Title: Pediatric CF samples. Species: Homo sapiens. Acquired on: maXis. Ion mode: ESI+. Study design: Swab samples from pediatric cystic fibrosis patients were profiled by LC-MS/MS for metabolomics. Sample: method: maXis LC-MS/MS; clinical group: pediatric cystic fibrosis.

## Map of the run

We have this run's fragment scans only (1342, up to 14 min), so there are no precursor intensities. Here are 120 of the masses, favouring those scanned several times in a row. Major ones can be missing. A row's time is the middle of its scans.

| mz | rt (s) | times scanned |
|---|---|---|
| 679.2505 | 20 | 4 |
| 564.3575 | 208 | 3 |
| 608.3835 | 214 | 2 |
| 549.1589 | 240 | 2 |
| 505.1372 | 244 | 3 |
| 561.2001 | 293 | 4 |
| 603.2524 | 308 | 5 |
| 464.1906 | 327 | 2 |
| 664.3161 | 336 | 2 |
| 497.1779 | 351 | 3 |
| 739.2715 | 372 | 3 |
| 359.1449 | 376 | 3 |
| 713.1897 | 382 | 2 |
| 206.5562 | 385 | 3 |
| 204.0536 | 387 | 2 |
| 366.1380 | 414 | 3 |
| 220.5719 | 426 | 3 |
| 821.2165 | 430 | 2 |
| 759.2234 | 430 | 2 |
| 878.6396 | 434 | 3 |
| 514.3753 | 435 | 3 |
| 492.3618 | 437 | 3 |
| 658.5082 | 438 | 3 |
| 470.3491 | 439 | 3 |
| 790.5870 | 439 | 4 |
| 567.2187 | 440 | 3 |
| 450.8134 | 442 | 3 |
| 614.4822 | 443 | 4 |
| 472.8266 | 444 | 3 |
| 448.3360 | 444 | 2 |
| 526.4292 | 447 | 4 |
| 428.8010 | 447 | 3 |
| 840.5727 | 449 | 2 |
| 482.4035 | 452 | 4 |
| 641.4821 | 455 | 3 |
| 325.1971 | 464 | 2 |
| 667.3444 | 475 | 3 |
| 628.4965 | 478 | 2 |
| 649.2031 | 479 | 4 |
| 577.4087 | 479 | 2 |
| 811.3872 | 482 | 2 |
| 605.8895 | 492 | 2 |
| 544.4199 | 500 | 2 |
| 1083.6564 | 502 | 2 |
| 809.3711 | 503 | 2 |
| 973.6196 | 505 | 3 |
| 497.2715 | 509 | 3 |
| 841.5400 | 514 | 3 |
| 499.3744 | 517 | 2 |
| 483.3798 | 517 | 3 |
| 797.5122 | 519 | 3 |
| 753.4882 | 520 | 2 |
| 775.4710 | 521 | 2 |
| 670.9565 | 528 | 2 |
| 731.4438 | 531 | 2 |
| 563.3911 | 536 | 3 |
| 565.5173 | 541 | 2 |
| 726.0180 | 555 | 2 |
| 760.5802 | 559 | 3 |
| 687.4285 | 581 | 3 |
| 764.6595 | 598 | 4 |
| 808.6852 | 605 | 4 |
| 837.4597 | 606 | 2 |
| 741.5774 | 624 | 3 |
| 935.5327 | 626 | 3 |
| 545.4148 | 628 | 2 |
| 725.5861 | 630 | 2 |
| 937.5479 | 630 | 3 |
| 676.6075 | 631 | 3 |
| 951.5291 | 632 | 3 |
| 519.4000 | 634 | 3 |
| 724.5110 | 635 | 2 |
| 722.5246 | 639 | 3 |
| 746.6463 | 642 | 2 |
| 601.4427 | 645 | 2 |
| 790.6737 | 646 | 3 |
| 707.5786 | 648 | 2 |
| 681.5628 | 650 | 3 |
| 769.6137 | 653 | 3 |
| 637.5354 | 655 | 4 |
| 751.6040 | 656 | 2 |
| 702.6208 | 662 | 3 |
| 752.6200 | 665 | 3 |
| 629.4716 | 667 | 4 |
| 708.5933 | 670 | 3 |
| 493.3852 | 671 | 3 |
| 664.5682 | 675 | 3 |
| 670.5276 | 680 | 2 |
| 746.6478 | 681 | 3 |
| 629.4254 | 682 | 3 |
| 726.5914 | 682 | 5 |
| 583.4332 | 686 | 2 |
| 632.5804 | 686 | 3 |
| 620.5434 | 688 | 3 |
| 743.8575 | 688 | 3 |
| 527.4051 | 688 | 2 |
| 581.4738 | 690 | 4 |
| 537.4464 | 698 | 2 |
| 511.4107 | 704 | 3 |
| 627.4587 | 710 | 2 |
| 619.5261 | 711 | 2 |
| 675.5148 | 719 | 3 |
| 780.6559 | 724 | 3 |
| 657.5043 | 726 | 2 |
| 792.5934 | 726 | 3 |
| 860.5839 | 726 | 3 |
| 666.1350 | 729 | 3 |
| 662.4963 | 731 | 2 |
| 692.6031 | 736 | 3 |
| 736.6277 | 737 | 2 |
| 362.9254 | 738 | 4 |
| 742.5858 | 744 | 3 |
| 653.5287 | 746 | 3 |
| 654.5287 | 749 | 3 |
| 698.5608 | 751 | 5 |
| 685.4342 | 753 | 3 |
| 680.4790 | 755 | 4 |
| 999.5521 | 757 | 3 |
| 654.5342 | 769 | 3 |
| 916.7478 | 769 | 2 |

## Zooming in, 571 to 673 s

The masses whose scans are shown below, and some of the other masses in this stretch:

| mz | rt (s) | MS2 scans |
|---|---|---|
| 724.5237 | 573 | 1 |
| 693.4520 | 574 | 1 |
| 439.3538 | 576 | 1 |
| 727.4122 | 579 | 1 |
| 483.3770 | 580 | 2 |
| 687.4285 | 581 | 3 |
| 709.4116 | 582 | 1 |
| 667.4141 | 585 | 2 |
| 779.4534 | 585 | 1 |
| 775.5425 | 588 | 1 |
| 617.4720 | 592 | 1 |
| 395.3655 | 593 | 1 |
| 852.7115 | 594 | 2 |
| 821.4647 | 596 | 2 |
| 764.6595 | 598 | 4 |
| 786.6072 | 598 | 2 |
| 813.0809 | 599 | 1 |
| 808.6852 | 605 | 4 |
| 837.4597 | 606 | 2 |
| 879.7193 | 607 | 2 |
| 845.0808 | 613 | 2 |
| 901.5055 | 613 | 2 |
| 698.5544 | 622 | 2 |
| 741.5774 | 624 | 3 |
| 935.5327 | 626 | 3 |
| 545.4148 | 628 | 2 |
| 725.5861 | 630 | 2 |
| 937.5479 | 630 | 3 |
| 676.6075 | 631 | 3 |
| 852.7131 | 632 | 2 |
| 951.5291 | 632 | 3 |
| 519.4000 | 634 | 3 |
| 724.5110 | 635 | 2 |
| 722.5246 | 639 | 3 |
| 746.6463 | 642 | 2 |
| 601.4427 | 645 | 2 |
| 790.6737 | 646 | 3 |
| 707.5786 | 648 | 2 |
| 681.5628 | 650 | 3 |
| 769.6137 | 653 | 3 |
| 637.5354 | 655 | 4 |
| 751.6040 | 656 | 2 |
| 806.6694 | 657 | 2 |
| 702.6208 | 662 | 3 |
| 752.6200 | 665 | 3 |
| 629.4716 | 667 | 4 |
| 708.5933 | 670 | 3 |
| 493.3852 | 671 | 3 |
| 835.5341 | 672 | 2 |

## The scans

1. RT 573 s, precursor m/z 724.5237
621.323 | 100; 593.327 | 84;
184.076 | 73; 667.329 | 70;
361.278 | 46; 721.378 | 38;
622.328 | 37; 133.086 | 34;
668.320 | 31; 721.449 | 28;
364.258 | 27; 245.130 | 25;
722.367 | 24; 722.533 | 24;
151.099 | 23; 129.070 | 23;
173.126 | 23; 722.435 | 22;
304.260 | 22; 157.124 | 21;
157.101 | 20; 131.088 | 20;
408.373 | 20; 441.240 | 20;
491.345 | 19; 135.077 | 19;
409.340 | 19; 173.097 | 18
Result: Best ion formula, uncertain: C41H75NO7P+.

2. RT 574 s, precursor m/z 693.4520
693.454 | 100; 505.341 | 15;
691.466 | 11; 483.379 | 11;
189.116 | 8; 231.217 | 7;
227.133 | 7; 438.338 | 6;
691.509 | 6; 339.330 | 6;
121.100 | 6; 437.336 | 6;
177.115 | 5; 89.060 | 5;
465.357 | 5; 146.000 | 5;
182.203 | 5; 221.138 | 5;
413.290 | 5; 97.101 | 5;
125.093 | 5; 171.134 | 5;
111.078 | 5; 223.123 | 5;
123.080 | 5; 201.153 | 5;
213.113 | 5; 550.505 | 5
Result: Best ion formula, uncertain: C37H66NaO10+. This ion alone may not settle the call.

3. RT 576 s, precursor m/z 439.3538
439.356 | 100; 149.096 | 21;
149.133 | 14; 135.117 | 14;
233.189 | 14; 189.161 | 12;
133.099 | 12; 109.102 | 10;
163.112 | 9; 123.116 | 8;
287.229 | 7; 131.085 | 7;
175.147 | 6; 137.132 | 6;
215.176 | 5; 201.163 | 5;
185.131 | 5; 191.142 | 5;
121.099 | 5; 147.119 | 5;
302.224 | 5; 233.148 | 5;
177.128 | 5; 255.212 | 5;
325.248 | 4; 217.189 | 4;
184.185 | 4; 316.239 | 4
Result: Ion formula C30H47O2+; adduct and structure open. This scan alone may not settle the call.

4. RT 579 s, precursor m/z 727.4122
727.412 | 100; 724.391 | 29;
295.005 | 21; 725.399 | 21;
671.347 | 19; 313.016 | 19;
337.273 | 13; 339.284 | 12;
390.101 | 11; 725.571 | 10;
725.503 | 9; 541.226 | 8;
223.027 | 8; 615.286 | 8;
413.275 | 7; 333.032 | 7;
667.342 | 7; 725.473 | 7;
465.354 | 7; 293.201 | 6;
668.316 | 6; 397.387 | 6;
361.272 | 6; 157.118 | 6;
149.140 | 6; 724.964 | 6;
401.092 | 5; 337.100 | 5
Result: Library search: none. No formula scored well. Low-mass fragments fit 149.140 C5H17N4O+.

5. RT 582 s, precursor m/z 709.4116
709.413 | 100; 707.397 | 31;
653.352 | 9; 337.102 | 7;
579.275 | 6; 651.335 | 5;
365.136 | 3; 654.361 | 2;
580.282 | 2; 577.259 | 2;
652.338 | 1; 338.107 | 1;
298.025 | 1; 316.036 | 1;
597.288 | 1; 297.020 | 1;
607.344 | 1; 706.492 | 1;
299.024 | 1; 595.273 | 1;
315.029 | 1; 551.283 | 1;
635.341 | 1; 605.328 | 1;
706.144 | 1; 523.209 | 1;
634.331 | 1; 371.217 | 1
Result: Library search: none. Ranked ion formulas (unconfirmed): C31H66O15P+, score 0.15.

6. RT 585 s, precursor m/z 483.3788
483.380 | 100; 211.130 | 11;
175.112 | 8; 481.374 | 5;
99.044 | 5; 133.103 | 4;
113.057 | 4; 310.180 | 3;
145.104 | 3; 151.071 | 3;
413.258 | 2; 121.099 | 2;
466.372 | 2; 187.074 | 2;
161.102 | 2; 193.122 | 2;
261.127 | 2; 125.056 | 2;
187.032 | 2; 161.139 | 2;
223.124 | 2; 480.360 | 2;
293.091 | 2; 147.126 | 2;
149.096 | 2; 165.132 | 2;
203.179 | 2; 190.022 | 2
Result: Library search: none. No formula scored well. Low-mass fragments fit 161.139 C6H17N4O+, 149.096 C10H13O+, 99.044 C5H7O2+.

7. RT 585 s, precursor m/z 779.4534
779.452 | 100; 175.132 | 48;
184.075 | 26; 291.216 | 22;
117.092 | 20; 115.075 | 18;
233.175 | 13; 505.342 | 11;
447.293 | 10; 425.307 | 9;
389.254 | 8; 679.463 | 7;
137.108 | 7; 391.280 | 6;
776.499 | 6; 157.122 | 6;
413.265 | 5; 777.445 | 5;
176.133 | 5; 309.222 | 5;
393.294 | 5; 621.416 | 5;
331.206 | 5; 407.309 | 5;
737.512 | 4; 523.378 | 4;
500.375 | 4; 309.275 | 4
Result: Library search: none. No formula scored well. Low-mass fragments fit 157.122 C9H17O2+, 115.075 C6H11O2+.

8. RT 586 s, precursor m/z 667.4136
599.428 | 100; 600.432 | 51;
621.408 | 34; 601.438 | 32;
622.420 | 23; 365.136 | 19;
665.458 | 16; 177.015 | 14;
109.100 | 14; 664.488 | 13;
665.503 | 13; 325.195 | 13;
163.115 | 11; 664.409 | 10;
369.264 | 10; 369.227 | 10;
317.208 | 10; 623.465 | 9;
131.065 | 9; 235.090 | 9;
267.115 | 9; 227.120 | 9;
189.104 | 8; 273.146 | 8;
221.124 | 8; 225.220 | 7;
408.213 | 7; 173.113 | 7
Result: Best ion formula, uncertain: C38H60NaO8+. This scan alone may not settle the call. Estimated probability 0.66.
Peak assignments:
109.100 C8H13+
177.015 C7H6NaO4+
225.220 C15H29O+
267.115 C21H15+
273.146 C15H22NaO3+
317.208 C18H30NaO3+
325.195 C25H25+
369.227 C20H33O6+
369.264 C21H37O5+
621.408 C37H58NaO6+ (loss of CH2O2)
622.420 C37H59NaO6+•

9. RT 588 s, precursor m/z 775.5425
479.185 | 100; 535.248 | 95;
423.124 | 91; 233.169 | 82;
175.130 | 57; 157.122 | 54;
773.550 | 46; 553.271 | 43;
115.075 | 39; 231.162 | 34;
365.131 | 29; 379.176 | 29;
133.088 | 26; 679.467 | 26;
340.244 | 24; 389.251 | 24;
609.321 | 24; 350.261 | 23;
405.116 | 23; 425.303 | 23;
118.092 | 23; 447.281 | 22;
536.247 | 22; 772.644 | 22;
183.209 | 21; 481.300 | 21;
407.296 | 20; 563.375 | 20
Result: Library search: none. No formula scored well. Low-mass fragments fit 157.122 C9H17O2+, 115.075 C6H11O2+.

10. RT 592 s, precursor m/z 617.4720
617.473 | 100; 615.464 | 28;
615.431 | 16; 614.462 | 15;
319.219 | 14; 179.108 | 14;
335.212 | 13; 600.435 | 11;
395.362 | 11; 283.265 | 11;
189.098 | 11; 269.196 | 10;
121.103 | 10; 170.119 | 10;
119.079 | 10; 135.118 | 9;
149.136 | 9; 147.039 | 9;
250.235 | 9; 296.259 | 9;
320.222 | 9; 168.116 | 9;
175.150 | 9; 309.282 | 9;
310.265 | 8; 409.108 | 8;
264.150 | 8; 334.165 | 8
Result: Best ion formula, uncertain: C36H66NaO6+. This scan alone may not settle the call.

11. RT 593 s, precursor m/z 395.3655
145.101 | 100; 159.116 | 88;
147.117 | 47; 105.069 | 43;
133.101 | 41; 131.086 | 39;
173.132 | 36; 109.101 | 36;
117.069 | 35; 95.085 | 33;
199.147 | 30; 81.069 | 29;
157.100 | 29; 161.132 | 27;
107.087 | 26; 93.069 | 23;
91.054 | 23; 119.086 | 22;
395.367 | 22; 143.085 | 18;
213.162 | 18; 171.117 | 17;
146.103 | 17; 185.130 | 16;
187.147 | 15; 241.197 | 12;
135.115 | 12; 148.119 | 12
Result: Best ion formula, uncertain: C29H47+. Estimated probability 0.88. Class: Steroids and steroid derivatives.
Candidates, with the chance of each:
Ikshusterol, CCC(CCC(C)C1CCC2C3C(O)C=C4CC(O)CCC4(C)C3CCC12C)C(C)C as [M+H-2H2O]+ 19%
Stigmast-4-ene-3,6-diol, CCC(CCC(C)C1CCC2C3CC(O)C4=CC(O)CCC4(C)C3CCC12C)C(C)C as [M+H-2H2O]+ 4%
CCC(CCC(C)C1CCC2C3C=CC4=CC=CCC4(C)C3CCC12C)C(C)C as [M+H]+ 4%
something else 73%
Peak assignments:
81.069 C6H9+
91.054 C7H7+
93.069 C7H9+
95.085 C7H11+
105.069 C8H9+
109.101 C8H13+
117.069 C9H9+
119.086 C9H11+
131.086 C10H11+
133.101 C10H13+
135.115 C10H15+
143.085 C11H11+
145.101 C11H13+
147.117 C11H15+
157.100 C12H13+
159.116 C12H15+
161.132 C12H17+
171.117 C13H15+
173.132 C13H17+
187.147 C14H19+
199.147 C15H19+ (loss of C14H28)
395.367 precursor

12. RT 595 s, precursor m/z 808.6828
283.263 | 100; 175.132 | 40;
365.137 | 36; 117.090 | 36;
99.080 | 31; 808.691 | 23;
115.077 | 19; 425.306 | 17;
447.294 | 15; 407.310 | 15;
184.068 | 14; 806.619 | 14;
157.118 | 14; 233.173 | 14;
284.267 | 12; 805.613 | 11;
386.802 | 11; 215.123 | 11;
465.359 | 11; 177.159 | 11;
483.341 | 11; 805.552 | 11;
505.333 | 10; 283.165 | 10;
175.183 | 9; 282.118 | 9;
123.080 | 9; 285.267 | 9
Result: Best ion formula, uncertain: C45H94NO10+. This scan alone may not settle the call.

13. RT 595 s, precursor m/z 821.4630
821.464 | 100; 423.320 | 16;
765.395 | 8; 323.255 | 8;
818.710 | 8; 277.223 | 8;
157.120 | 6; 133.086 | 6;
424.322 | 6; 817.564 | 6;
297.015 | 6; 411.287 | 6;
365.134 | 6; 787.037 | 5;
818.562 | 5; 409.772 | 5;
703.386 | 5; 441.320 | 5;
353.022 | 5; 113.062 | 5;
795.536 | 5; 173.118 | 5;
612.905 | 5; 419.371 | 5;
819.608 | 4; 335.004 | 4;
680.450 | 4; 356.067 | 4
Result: Best ion formula, uncertain: C42H70NaO14+.

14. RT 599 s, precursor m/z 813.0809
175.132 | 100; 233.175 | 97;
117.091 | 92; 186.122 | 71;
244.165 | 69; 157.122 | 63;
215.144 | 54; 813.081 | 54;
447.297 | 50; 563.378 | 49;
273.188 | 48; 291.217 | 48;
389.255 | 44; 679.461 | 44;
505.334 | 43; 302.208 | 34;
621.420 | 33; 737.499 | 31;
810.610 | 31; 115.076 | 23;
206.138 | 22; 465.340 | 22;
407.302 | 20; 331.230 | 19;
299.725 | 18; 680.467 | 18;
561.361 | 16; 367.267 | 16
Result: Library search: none. No formula scored well.

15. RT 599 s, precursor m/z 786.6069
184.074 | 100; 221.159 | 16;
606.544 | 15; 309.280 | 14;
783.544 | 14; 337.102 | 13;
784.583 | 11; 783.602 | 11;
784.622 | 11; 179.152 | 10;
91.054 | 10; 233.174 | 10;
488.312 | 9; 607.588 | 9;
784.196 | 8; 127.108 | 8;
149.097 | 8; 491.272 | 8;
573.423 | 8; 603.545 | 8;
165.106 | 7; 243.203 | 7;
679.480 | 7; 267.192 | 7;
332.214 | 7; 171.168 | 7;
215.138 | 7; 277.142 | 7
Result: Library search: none. No formula scored well. Precursor loses C6H12O6 to 606.544. Low-mass fragments fit 91.054 C7H7+.

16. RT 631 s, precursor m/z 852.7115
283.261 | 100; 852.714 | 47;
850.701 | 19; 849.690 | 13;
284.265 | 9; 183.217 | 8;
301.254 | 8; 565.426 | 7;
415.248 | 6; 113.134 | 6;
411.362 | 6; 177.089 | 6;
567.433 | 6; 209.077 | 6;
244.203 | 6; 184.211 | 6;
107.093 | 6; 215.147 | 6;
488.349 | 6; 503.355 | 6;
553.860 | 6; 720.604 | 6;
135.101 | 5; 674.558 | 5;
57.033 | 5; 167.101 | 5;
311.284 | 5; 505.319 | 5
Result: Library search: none. No formula scored well. Low-mass fragments fit 135.101 C6H15O3+, 57.033 C3H5O+.

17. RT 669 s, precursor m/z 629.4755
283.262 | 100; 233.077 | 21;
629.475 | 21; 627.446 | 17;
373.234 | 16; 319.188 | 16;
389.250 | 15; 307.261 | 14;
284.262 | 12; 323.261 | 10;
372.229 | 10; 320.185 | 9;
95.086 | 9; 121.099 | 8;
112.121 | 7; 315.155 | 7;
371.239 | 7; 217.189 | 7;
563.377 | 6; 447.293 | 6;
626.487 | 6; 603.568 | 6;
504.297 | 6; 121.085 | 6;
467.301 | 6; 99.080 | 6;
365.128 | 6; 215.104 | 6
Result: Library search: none. No formula scored well. Low-mass fragments fit 121.085 C5H13O3+, 99.080 C6H11O+, 95.086 C7H11+.

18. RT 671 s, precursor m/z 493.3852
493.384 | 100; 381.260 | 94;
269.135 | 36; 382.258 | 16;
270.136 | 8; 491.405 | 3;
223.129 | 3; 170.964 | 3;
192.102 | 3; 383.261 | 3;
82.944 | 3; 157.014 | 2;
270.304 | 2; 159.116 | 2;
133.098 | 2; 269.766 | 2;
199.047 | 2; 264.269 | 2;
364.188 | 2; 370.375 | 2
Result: Likely formula C28H54O5 ([M+Na]+, ion C28H54NaO5+). Estimated probability 0.83.
Candidates for C28H54O5 [M+Na]+, with the chance of each:
2-ethylhexyl 6-[6-(2-ethylhexoxy)-6-oxohexoxy]hexanoate, CCCCC(CC)COC(=O)CCCCCOCCCCCC(=O)OCC(CC)CCCC 21%
CCCCC(CC)COC(=O)CC(OCC(CC)CCCC)C(=O)OCC(CC)CCCC (in silico) 3%
something else 76%
Peak assignments:
269.135 C12H22NaO5+
381.260 C20H38NaO5+ (loss of C8H16)
493.384 precursor

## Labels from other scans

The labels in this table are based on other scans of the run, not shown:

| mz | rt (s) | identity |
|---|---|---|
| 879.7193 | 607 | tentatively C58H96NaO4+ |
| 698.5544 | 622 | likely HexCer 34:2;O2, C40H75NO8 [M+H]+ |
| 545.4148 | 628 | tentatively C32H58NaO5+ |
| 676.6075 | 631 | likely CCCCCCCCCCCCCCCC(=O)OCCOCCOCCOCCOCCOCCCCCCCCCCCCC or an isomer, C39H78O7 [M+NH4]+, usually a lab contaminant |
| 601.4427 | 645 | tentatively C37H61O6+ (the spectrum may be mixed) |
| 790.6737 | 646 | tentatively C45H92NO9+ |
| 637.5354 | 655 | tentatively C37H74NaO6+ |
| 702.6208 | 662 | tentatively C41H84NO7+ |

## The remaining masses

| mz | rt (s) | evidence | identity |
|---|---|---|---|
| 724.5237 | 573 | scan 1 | tentatively C41H75NO7P+ |
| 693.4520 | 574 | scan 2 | tentatively C37H66NaO10+ |
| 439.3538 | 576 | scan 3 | probably C30H47O2+ |
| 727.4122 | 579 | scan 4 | unassigned |
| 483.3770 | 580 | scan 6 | unassigned |
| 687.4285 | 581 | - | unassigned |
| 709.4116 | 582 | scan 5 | unassigned |
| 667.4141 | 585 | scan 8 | tentatively C38H60NaO8+ |
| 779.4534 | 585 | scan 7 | unassigned |
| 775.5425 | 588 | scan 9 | unassigned |
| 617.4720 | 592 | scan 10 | tentatively C36H66NaO6+ |
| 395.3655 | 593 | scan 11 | tentatively C29H47+ |
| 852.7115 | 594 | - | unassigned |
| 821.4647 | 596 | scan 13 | tentatively C42H70NaO14+ |
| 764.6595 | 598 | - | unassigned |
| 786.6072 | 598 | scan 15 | unassigned |
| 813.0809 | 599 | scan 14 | unassigned |
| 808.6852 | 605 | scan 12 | tentatively C45H94NO10+ |
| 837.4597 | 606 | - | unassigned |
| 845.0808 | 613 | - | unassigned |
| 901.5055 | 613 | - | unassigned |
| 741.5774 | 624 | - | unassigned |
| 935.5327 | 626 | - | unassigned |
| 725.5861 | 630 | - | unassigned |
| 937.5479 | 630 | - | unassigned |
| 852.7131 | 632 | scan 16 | unassigned |
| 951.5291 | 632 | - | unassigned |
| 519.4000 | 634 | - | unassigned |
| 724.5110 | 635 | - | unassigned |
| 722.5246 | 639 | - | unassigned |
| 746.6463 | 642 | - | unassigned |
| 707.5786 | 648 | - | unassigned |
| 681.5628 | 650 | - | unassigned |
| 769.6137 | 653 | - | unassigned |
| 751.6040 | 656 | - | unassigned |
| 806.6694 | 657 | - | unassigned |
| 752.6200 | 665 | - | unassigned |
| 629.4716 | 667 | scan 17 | unassigned |
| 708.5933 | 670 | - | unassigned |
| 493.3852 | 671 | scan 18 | probably C28H54O5 [M+Na]+ |
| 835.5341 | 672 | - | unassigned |